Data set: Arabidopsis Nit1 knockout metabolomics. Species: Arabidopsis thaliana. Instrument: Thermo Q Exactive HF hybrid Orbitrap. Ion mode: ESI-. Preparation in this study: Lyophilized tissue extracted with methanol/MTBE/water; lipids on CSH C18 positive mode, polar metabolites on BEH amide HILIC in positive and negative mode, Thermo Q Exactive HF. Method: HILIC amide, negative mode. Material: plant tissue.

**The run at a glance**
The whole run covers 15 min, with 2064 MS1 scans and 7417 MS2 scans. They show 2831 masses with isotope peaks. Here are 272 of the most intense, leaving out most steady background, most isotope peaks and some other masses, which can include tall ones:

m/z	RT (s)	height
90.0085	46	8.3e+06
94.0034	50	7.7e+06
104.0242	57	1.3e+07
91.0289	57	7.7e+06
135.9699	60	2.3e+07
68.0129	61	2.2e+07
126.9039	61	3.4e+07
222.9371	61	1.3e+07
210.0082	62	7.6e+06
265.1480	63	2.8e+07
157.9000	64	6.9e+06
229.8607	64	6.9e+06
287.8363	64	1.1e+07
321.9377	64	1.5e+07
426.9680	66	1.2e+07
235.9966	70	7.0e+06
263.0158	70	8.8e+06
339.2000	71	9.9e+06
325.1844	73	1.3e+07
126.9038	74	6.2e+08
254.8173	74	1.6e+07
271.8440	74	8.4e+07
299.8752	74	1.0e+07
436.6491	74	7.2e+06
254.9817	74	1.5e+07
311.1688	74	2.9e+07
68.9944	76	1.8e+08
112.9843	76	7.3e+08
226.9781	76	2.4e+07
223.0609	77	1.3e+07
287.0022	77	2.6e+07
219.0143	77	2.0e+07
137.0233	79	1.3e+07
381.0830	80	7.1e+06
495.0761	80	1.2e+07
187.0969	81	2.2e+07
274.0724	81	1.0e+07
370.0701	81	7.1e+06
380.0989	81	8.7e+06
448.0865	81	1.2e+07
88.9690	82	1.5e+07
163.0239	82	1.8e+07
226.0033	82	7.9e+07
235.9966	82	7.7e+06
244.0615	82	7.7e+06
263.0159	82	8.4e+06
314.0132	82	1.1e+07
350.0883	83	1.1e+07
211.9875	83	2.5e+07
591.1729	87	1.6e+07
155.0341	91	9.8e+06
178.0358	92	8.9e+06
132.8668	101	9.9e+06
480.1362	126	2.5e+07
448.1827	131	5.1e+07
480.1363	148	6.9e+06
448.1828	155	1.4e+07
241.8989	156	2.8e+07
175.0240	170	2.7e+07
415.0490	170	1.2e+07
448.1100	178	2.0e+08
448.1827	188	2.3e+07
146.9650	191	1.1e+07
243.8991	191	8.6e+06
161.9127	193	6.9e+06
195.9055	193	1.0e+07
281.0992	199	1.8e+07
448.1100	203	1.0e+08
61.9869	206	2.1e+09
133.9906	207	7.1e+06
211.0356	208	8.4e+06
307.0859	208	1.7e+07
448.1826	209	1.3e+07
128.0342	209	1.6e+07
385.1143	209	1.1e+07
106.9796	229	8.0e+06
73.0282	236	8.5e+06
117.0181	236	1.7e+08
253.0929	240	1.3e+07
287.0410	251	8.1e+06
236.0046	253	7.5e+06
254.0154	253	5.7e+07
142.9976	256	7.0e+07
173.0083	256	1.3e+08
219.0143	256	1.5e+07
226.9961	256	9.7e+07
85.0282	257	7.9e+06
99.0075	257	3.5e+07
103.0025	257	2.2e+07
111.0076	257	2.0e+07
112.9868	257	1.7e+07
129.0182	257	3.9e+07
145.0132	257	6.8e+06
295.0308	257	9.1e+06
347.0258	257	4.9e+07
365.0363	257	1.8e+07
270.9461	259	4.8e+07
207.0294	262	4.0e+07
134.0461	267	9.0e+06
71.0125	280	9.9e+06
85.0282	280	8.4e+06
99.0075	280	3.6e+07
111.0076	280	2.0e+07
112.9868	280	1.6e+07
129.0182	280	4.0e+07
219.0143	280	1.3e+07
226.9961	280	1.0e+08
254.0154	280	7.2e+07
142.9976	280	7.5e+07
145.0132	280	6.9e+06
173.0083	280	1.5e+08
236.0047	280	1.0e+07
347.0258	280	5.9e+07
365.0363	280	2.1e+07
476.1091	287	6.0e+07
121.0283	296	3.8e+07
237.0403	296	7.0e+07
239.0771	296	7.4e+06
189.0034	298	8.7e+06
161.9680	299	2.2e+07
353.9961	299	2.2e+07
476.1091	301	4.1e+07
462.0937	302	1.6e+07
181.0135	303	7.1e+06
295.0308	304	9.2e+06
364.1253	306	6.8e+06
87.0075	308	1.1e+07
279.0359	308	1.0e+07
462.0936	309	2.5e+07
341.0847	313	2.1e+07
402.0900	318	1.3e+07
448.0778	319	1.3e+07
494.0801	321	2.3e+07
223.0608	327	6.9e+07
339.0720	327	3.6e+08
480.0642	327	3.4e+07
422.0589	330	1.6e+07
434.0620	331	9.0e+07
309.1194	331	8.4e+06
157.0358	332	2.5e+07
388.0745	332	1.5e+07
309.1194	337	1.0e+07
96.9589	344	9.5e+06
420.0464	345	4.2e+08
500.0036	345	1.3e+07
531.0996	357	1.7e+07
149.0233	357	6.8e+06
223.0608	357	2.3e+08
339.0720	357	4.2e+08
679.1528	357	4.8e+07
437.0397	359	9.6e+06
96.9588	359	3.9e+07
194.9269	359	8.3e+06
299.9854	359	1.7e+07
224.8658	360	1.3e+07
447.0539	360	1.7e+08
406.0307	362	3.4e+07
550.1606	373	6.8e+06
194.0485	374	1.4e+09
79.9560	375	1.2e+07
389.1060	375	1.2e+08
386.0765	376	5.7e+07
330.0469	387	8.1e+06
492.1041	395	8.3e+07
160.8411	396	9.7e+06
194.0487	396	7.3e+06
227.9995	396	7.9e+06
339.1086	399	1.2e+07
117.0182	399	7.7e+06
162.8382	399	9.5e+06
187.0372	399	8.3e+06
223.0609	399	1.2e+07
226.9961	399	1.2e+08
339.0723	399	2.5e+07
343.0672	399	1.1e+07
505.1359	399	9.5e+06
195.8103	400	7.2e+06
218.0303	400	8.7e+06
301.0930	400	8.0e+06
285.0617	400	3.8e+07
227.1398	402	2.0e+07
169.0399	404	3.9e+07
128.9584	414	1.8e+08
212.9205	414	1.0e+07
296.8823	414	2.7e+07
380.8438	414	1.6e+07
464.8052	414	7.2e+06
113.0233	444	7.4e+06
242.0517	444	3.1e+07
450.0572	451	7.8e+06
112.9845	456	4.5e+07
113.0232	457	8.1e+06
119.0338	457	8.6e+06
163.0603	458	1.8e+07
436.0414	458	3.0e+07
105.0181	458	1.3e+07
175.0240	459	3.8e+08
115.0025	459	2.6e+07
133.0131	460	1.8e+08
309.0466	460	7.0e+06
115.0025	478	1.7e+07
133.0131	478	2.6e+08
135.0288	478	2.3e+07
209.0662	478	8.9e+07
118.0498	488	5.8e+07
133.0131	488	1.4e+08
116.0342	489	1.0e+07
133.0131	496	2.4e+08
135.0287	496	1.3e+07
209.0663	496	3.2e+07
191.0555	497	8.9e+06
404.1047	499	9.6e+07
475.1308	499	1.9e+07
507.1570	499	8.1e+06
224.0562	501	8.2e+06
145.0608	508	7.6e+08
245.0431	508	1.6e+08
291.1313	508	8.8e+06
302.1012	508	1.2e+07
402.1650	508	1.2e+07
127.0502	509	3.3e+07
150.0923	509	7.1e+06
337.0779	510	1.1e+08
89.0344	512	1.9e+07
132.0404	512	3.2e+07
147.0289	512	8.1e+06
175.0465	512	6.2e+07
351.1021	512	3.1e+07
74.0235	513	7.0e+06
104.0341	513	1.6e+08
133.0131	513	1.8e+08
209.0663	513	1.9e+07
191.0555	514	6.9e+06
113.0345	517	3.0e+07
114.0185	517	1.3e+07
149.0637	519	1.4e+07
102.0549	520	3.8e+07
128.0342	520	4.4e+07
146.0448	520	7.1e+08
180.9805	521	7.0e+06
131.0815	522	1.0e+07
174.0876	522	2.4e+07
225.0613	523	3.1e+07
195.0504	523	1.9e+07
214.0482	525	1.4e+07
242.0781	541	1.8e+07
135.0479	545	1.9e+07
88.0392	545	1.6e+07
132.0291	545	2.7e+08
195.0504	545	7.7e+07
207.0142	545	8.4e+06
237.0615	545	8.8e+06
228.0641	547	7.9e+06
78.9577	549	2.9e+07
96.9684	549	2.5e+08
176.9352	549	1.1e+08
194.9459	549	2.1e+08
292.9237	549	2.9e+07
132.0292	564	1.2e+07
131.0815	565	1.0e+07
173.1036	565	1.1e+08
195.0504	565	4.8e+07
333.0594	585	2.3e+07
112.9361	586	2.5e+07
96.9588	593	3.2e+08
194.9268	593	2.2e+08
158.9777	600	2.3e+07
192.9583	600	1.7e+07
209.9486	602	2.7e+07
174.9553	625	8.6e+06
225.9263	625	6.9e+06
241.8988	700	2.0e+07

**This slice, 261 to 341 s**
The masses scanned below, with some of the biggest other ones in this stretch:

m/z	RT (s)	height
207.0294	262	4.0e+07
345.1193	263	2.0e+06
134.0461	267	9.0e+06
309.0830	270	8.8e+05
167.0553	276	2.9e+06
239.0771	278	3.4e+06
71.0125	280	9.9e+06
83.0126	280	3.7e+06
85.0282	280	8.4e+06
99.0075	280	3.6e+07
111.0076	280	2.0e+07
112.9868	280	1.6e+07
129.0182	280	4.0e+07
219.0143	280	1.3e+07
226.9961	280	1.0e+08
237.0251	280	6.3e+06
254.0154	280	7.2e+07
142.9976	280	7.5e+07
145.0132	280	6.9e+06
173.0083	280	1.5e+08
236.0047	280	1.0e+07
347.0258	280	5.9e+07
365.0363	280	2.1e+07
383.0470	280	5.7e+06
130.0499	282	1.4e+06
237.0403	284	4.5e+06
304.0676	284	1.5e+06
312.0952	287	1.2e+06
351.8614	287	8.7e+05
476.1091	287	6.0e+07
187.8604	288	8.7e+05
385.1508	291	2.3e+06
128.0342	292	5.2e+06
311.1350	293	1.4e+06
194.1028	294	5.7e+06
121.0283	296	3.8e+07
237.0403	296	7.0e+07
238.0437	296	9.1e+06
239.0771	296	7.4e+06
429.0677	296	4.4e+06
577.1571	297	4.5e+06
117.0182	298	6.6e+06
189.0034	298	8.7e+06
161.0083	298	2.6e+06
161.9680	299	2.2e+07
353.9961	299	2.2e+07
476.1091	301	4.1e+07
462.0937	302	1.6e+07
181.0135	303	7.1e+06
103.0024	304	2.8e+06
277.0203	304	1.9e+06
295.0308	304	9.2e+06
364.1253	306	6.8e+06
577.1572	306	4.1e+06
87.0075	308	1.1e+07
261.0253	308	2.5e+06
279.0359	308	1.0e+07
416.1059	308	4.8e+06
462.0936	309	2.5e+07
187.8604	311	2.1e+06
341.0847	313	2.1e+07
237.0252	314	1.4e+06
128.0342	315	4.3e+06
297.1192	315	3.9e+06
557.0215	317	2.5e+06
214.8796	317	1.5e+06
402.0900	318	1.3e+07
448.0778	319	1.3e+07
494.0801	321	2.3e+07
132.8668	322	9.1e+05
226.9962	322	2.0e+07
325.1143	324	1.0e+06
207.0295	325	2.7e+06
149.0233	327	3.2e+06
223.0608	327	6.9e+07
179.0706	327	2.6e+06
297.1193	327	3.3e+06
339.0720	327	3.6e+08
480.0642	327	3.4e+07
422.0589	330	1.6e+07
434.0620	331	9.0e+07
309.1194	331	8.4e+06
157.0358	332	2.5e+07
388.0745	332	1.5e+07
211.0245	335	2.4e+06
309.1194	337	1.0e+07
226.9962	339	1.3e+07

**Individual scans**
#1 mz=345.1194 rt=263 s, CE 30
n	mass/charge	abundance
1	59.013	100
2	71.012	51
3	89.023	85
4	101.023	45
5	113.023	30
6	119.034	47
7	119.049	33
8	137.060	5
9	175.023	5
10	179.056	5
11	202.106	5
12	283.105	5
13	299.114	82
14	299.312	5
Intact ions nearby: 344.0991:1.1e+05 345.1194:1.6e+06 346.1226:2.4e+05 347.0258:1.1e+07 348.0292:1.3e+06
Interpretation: Ion formula C15H21O9-; adduct and structure open. Estimated probability 1.00. Class: Organooxygen compounds.

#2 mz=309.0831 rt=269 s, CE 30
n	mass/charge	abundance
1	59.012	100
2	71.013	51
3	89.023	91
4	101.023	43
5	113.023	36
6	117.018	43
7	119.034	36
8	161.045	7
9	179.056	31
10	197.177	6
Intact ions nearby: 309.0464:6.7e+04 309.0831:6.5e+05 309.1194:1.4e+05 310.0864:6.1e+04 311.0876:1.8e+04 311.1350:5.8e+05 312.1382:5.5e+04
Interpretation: Likely formula C11H18O10 ([M-H]-, ion C11H17O10-). Estimated probability 0.72.

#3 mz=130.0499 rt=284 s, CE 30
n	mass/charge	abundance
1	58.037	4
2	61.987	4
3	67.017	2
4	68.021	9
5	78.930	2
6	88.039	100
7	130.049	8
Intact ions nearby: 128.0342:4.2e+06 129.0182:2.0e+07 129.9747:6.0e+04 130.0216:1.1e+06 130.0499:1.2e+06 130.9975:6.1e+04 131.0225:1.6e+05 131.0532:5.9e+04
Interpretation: [M-H]- of C5H9NO3, probably N-acetylalanine, CC(=O)NC(C)C(=O)O. Estimated probability 0.78. Class: Carboxylic acids and derivatives.
Chance of each structure for C5H9NO3 [M-H]-: N-acetylalanine, CC(=O)NC(C)C(=O)O (78%); other (22%)

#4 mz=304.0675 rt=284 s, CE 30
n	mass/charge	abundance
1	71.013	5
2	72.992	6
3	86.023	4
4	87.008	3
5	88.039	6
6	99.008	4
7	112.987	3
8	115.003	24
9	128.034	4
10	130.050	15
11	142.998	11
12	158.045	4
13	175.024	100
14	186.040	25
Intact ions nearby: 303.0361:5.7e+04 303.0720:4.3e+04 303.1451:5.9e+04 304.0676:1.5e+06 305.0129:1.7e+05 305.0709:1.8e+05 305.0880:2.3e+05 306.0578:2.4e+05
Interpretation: Likely formula C11H15NO9 ([M-H]-, ion C11H14NO9-). Estimated probability 0.77.

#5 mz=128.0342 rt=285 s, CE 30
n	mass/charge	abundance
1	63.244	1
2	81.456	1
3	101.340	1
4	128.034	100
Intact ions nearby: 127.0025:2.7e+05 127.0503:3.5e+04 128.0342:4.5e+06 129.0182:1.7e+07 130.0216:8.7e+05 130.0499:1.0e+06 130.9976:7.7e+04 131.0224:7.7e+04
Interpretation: Tentative composition C5H6NO3-. A better scan would help confirm this.

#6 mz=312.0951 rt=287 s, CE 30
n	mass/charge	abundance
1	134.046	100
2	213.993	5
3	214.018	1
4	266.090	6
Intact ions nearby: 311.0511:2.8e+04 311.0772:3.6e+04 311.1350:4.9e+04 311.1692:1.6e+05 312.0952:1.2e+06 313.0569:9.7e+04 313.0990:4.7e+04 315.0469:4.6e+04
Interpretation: Tentative composition C11H14N5O6-. Estimated probability 0.59.

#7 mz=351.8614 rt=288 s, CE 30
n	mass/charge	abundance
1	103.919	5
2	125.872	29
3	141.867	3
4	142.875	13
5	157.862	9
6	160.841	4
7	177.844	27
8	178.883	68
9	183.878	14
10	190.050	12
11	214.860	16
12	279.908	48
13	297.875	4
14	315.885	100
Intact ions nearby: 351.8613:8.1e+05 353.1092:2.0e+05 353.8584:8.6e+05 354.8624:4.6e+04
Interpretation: Likely inorganic or metal-containing ion. Estimated probability 0.80.

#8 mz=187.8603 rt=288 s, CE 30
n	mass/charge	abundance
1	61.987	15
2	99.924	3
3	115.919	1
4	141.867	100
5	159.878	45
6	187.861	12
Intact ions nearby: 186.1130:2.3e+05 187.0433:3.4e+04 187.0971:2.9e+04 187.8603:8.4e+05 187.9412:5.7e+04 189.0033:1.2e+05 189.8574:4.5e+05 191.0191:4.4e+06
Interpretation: Likely inorganic or metal-containing ion. Estimated probability 0.80.

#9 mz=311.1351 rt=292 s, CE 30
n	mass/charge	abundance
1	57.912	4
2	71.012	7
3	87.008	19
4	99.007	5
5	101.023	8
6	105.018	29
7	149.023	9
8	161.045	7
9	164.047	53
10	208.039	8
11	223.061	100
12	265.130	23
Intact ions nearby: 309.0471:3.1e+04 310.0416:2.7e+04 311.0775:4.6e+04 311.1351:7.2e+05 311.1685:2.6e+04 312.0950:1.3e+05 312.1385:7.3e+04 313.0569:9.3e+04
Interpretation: Tentative composition C12H23O9-. Estimated probability 0.75.

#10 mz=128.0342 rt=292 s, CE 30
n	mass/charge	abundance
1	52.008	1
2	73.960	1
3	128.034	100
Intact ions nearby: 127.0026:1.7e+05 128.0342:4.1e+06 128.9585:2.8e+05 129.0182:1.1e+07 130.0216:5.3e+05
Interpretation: Ion formula C5H6NO3-; adduct and structure open. A better scan would help confirm this.

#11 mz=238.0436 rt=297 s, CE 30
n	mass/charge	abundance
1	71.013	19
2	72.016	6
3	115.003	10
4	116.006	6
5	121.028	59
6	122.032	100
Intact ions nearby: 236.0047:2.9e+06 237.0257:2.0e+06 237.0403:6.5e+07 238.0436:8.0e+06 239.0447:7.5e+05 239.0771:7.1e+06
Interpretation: Ion formula C11H9O6-; adduct and structure open. What was isolated is the M+1 isotope of that ion.

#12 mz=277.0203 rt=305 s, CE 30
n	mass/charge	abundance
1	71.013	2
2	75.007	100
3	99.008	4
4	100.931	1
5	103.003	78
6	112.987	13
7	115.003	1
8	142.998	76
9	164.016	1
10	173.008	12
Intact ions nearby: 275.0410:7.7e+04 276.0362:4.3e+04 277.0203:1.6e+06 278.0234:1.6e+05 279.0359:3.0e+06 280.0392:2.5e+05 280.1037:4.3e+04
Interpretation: Likely formula C9H10O10 ([M-H]-, ion C9H9O10-). Estimated probability 0.71.

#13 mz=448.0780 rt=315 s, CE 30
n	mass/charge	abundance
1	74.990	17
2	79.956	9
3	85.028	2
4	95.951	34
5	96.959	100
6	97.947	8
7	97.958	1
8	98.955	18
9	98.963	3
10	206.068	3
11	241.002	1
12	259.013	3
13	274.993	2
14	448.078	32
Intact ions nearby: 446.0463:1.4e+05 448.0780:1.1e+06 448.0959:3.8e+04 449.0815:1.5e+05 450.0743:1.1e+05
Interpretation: [M-H]- of C14H27NO9S3; best candidate, uncertain: Glucolesquerellin, CSCCCCCCC(=NOS(=O)(=O)O)SC1OC(CO)C(O)C(O)C1O. Estimated probability 0.54. Class: Organooxygen compounds.
Chance of each structure for C14H27NO9S3 [M-H]-: Glucolesquerellin, CSCCCCCCC(=NOS(=O)(=O)O)SC1OC(CO)C(O)C(O)C1O (54%); other (46%)

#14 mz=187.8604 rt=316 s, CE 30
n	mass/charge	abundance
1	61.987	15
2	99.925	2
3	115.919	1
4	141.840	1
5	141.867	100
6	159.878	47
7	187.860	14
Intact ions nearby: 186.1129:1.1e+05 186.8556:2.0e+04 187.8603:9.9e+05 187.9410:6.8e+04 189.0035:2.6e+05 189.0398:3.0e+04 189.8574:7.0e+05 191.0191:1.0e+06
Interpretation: Likely inorganic or metal-containing ion. Estimated probability 0.80.

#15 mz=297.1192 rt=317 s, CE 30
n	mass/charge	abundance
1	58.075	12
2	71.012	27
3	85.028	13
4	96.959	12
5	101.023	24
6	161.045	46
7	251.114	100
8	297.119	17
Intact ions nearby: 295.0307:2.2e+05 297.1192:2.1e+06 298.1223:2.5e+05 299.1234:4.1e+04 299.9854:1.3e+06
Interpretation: Ion formula C11H21O9-; adduct and structure open.

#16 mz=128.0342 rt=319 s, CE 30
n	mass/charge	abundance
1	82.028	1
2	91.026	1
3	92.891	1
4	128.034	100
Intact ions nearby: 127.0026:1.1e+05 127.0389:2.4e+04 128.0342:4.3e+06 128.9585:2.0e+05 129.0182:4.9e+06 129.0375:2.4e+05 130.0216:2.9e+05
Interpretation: Ion formula C5H6NO3-; adduct and structure open. A better scan would help confirm this.

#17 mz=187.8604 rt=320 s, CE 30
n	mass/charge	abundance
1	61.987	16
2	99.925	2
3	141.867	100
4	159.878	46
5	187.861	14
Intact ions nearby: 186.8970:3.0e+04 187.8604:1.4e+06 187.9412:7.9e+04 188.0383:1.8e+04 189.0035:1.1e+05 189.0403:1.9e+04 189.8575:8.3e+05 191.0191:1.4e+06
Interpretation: Likely inorganic or metal-containing ion. Estimated probability 0.80.

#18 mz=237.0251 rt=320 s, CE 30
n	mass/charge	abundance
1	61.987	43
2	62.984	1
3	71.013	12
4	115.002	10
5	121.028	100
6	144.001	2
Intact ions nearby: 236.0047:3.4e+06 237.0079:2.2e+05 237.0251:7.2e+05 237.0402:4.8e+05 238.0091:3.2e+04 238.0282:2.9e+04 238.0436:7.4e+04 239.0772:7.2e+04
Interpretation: Ion formula C7H9O9-; adduct and structure open. This ion alone may not settle the call.

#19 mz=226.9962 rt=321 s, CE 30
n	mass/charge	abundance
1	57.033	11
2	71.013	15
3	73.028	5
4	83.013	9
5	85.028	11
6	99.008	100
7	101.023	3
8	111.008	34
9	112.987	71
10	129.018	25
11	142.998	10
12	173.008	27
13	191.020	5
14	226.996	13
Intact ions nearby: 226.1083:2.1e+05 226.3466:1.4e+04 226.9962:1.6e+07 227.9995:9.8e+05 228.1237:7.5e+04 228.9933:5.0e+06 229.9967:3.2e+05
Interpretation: Likely formula C6H9ClO7 ([M-H]-, ion C6H8ClO7-). Estimated probability 0.81.
Chance of each structure: O=C1OC(C(O)CO)C2(O)OC12O as [M+Cl]- (8%); 5-[(1S)-1,2-dihydroxyethyl]-4-hydroperoxyoxolane-2,3-dione, O=C1OC(C(O)CO)C(OO)C1=O as [M+Cl]- (7%); 5-[(1S)-1,2-dihydroxyethyl]-3,3-dihydroxyoxolane-2,4-dione, O=C1OC(C(O)CO)C(=O)C1(O)O as [M+Cl]- (6%); O=C(O)C(O)C(O)C(Cl)C(O)C(=O)O as [M-H]- (in silico) (4%); other (75%)

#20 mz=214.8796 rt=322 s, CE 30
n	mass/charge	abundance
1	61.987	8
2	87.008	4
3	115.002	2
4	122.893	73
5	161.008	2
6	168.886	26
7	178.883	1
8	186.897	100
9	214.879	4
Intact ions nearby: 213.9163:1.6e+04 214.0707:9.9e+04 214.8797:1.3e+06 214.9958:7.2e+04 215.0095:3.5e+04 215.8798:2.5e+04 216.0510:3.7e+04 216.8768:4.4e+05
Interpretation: Likely inorganic or metal-containing ion. Estimated probability 0.80.

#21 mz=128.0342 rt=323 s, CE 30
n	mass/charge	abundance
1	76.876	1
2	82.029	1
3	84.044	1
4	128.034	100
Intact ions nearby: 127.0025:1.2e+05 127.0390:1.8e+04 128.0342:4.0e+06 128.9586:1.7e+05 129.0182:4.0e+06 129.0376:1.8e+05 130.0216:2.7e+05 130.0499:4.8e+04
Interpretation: Tentative composition C5H6NO3-. A better scan would help confirm this. Estimated probability 0.87.

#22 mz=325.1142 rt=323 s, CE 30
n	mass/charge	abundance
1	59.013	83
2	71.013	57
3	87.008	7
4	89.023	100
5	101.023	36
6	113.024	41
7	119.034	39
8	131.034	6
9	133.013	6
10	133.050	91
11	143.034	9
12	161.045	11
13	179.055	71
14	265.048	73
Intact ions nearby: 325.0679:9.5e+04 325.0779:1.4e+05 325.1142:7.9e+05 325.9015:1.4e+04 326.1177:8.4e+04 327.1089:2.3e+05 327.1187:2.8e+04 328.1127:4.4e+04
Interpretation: Ion formula C12H21O10-; adduct and structure open. Estimated probability 1.00.

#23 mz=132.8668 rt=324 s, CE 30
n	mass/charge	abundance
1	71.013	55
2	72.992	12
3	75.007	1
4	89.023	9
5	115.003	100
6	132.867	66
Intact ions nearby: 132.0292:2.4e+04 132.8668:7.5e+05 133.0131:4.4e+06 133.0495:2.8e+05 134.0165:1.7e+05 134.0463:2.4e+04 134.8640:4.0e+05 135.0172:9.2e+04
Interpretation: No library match. No confident formula. The spectrum may be mixed.

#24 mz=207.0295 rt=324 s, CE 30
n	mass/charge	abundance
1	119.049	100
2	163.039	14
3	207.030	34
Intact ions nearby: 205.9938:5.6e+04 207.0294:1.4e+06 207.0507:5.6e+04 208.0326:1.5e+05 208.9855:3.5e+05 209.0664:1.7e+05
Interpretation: Likely formula C10H8O5 ([M-H]-, ion C10H7O5-). Estimated probability 0.99.
Chance of each structure for C10H8O5 [M-H]-: 4-(2-carboxyethenyl)-2-hydroxybenzoic acid, O=C(O)C=Cc1ccc(C(=O)O)c(O)c1 (8%); 5-[(E)-2-carboxyethenyl]-2-hydroxybenzoic acid, O=C(O)C=Cc1ccc(O)c(C(=O)O)c1 (4%); 2-(4-hydroxy-3-oxo-1H-2-benzofuran-1-yl)acetic acid, O=C(O)CC1OC(=O)c2c(O)cccc21 (4%); other (84%)

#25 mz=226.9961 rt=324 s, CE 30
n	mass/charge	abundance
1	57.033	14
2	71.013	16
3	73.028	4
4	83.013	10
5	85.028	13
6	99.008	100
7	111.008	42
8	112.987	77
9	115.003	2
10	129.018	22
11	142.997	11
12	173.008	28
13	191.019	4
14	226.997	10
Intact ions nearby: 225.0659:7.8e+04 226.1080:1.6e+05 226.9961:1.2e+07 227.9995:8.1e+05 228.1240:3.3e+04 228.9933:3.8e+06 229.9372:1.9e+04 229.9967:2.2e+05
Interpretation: Likely formula C6H9ClO7 ([M-H]-, ion C6H8ClO7-). Estimated probability 0.81.
Chance of each structure: O=C1OC(C(O)CO)C2(O)OC12O as [M+Cl]- (8%); 5-[(1S)-1,2-dihydroxyethyl]-4-hydroperoxyoxolane-2,3-dione, O=C1OC(C(O)CO)C(OO)C1=O as [M+Cl]- (7%); 5-[(1S)-1,2-dihydroxyethyl]-3,3-dihydroxyoxolane-2,4-dione, O=C1OC(C(O)CO)C(=O)C1(O)O as [M+Cl]- (6%); O=C(O)C(O)C(O)C(Cl)C(O)C(=O)O as [M-H]- (in silico) (4%); other (75%)

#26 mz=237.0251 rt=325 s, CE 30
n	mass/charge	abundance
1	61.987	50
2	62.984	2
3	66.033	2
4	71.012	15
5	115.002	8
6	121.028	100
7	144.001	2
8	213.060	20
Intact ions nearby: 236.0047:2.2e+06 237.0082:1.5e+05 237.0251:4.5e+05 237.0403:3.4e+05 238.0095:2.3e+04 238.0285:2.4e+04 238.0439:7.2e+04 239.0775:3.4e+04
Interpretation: Tentative composition C7H9O9-. This ion alone may not settle the call. The spectrum may be mixed.

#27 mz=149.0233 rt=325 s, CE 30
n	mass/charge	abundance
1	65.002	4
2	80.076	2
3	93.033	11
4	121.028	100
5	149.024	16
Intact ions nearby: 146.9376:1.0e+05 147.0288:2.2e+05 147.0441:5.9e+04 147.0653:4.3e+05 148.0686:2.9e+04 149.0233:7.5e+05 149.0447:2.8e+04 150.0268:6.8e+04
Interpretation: Tentative composition C8H5O3-. Estimated probability 0.90.

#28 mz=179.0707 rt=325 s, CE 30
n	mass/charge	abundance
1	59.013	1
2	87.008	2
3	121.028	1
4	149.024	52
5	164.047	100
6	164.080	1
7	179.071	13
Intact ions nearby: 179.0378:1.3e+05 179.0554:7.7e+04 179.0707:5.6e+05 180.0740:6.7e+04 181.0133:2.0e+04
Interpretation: Likely formula C10H12O3 ([M-H]-, ion C10H11O3-). Estimated probability 0.86.

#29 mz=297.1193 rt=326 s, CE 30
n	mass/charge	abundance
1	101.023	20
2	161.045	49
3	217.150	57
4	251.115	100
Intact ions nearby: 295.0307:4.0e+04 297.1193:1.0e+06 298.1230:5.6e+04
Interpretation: Tentative composition C11H21O9-.

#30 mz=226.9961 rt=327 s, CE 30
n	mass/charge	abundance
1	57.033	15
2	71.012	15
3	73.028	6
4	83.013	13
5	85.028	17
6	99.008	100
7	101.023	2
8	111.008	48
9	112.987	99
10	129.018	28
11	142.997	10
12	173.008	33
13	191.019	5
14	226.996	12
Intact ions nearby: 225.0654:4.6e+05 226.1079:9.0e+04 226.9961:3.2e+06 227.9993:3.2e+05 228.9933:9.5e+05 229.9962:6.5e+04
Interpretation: Likely formula C6H9ClO7 ([M-H]-, ion C6H8ClO7-). Estimated probability 0.81.
Chance of each structure: O=C1OC(C(O)CO)C2(O)OC12O as [M+Cl]- (8%); 5-[(1S)-1,2-dihydroxyethyl]-4-hydroperoxyoxolane-2,3-dione, O=C1OC(C(O)CO)C(OO)C1=O as [M+Cl]- (7%); 5-[(1S)-1,2-dihydroxyethyl]-3,3-dihydroxyoxolane-2,4-dione, O=C1OC(C(O)CO)C(=O)C1(O)O as [M+Cl]- (6%); O=C(O)C(O)C(O)C(Cl)C(O)C(=O)O as [M-H]- (in silico) (4%); other (75%)

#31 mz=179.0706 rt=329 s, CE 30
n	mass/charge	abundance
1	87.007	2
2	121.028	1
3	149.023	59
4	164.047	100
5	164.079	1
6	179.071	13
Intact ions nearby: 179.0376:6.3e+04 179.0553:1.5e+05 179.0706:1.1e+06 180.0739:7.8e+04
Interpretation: Likely formula C10H12O3 ([M-H]-, ion C10H11O3-). Estimated probability 0.86.

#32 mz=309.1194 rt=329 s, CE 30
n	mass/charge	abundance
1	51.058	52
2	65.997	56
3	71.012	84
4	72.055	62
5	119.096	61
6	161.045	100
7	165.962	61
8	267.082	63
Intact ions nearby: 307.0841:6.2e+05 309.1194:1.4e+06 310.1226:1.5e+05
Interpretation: Tentative composition C12H21O9-.

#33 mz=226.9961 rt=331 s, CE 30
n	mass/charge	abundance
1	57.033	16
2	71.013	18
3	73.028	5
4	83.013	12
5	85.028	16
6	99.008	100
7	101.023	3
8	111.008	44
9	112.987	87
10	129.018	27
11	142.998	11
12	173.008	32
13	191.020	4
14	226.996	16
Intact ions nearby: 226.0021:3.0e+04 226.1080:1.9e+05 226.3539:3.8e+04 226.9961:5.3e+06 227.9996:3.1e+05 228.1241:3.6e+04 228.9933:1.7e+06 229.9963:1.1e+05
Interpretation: Likely formula C6H9ClO7 ([M-H]-, ion C6H8ClO7-). Estimated probability 0.81.
Chance of each structure: O=C1OC(C(O)CO)C2(O)OC12O as [M+Cl]- (8%); 5-[(1S)-1,2-dihydroxyethyl]-4-hydroperoxyoxolane-2,3-dione, O=C1OC(C(O)CO)C(OO)C1=O as [M+Cl]- (7%); 5-[(1S)-1,2-dihydroxyethyl]-3,3-dihydroxyoxolane-2,4-dione, O=C1OC(C(O)CO)C(=O)C1(O)O as [M+Cl]- (6%); O=C(O)C(O)C(O)C(Cl)C(O)C(=O)O as [M-H]- (in silico) (4%); other (75%)

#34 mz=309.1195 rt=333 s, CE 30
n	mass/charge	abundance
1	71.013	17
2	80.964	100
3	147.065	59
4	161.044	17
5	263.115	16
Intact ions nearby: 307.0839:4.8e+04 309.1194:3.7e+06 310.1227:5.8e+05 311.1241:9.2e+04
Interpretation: Tentative composition C12H21O9-.

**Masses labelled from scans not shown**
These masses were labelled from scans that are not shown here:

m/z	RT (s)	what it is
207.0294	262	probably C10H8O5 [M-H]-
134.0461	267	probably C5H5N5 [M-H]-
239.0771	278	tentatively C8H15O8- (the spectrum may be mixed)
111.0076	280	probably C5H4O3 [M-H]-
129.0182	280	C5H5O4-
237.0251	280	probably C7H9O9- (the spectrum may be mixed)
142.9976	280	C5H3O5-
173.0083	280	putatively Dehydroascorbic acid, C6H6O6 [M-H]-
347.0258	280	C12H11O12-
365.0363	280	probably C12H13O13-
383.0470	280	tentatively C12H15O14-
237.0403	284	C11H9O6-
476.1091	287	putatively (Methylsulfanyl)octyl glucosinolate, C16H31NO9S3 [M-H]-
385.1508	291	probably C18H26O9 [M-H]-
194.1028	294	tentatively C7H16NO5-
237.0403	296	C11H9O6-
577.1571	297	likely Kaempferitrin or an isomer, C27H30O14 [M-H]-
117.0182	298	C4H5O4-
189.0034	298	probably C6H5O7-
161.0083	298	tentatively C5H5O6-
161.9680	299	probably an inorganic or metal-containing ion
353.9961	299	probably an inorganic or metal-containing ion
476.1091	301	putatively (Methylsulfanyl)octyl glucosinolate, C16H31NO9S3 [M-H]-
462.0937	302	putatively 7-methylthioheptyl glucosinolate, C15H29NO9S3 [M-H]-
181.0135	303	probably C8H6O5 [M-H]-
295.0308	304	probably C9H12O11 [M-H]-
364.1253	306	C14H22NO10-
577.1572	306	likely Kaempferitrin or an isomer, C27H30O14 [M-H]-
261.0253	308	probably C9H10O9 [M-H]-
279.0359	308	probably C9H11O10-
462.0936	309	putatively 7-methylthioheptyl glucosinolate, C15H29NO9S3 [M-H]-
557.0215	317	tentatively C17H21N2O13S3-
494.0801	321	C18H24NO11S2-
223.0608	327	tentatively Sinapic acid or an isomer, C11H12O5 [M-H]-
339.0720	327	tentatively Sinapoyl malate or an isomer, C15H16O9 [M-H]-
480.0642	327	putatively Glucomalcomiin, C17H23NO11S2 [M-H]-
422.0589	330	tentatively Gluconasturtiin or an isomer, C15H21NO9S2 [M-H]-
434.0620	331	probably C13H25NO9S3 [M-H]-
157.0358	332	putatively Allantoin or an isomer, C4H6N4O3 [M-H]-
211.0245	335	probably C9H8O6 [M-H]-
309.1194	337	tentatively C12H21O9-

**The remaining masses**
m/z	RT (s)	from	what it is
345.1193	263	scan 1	C15H21O9-
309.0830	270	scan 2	probably C11H18O10 [M-H]-
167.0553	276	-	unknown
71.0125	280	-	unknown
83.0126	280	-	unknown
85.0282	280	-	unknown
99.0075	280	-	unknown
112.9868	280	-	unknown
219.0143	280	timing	probably [M+HCOO]- of the molecule that gives 173.0083 (putatively Dehydroascorbic acid)
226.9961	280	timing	probably [M+Cl]- of the molecule that gives 237.0251 (C6H8O7)
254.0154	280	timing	probably [M+NO3]- of the molecule that gives 237.0251 (C6H8O7)
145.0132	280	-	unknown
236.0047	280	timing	probably [M+NO3]- of the molecule that gives 173.0083 (putatively Dehydroascorbic acid)
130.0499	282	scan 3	likely N-acetylalanine, C5H9NO3 [M-H]-
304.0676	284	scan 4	probably C11H15NO9 [M-H]-
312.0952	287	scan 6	tentatively C11H14N5O6-
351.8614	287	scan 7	probably an inorganic or metal-containing ion
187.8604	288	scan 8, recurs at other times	probably an inorganic or metal-containing ion (perhaps background, or a peak's tail)
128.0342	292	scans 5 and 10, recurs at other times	tentatively C5H6NO3- (perhaps background, or a peak's tail)
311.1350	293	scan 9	tentatively C12H23O9-
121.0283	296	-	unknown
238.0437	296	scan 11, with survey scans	probably an isotope peak of 237.0403
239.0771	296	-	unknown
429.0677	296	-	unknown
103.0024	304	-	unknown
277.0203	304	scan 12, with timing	probably [M-H-H2O]- of the molecule that gives 295.0308 (C9H12O11)
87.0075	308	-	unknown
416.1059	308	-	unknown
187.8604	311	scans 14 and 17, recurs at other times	probably an inorganic or metal-containing ion (perhaps background, or a peak's tail)
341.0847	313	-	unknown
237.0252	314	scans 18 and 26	probably C7H9O9-
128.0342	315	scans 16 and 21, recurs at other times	probably C5H6NO3- (perhaps background, or a peak's tail)
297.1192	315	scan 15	probably C11H21O9-
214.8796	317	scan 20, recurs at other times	probably an inorganic or metal-containing ion (perhaps background, or a peak's tail)
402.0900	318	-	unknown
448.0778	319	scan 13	tentatively Glucolesquerellin, C14H27NO9S3 [M-H]-
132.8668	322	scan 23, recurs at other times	unknown (perhaps background, or a peak's tail)
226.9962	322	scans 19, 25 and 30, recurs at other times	probably C6H9ClO7 [M-H]- (perhaps background, or a peak's tail)
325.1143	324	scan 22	C12H21O10-
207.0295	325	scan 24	probably C10H8O5 [M-H]-
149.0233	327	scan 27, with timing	C8H5O3-, probably an in-source fragment of the molecule that gives 179.0706 (C10H12O3)
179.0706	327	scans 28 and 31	probably C10H12O3 [M-H]-
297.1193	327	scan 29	tentatively C11H21O9-
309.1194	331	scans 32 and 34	tentatively C12H21O9-
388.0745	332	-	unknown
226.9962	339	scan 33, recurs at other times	probably C6H9ClO7 [M-H]- (perhaps background, or a peak's tail)

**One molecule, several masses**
- At 280 s, 3 masses probably come from one molecule, C6H8O7: 237.0251 [M+HCOO]-, 226.9961 [M+Cl]- and 254.0154 [M+NO3]-.
- At 280 s, 3 masses probably come from one molecule, putatively Dehydroascorbic acid (C6H6O6): 173.0083 [M-H]-, 219.0143 [M+HCOO]- and 236.0047 [M+NO3]-.
- At 304 s, 2 masses probably come from one molecule, C9H12O11: 295.0308 [M-H]- and 277.0203 [M-H-H2O]-.
- At 327 s, 2 masses probably come from one molecule, C10H12O3: 179.0706 [M-H]- and 149.0233 fragment.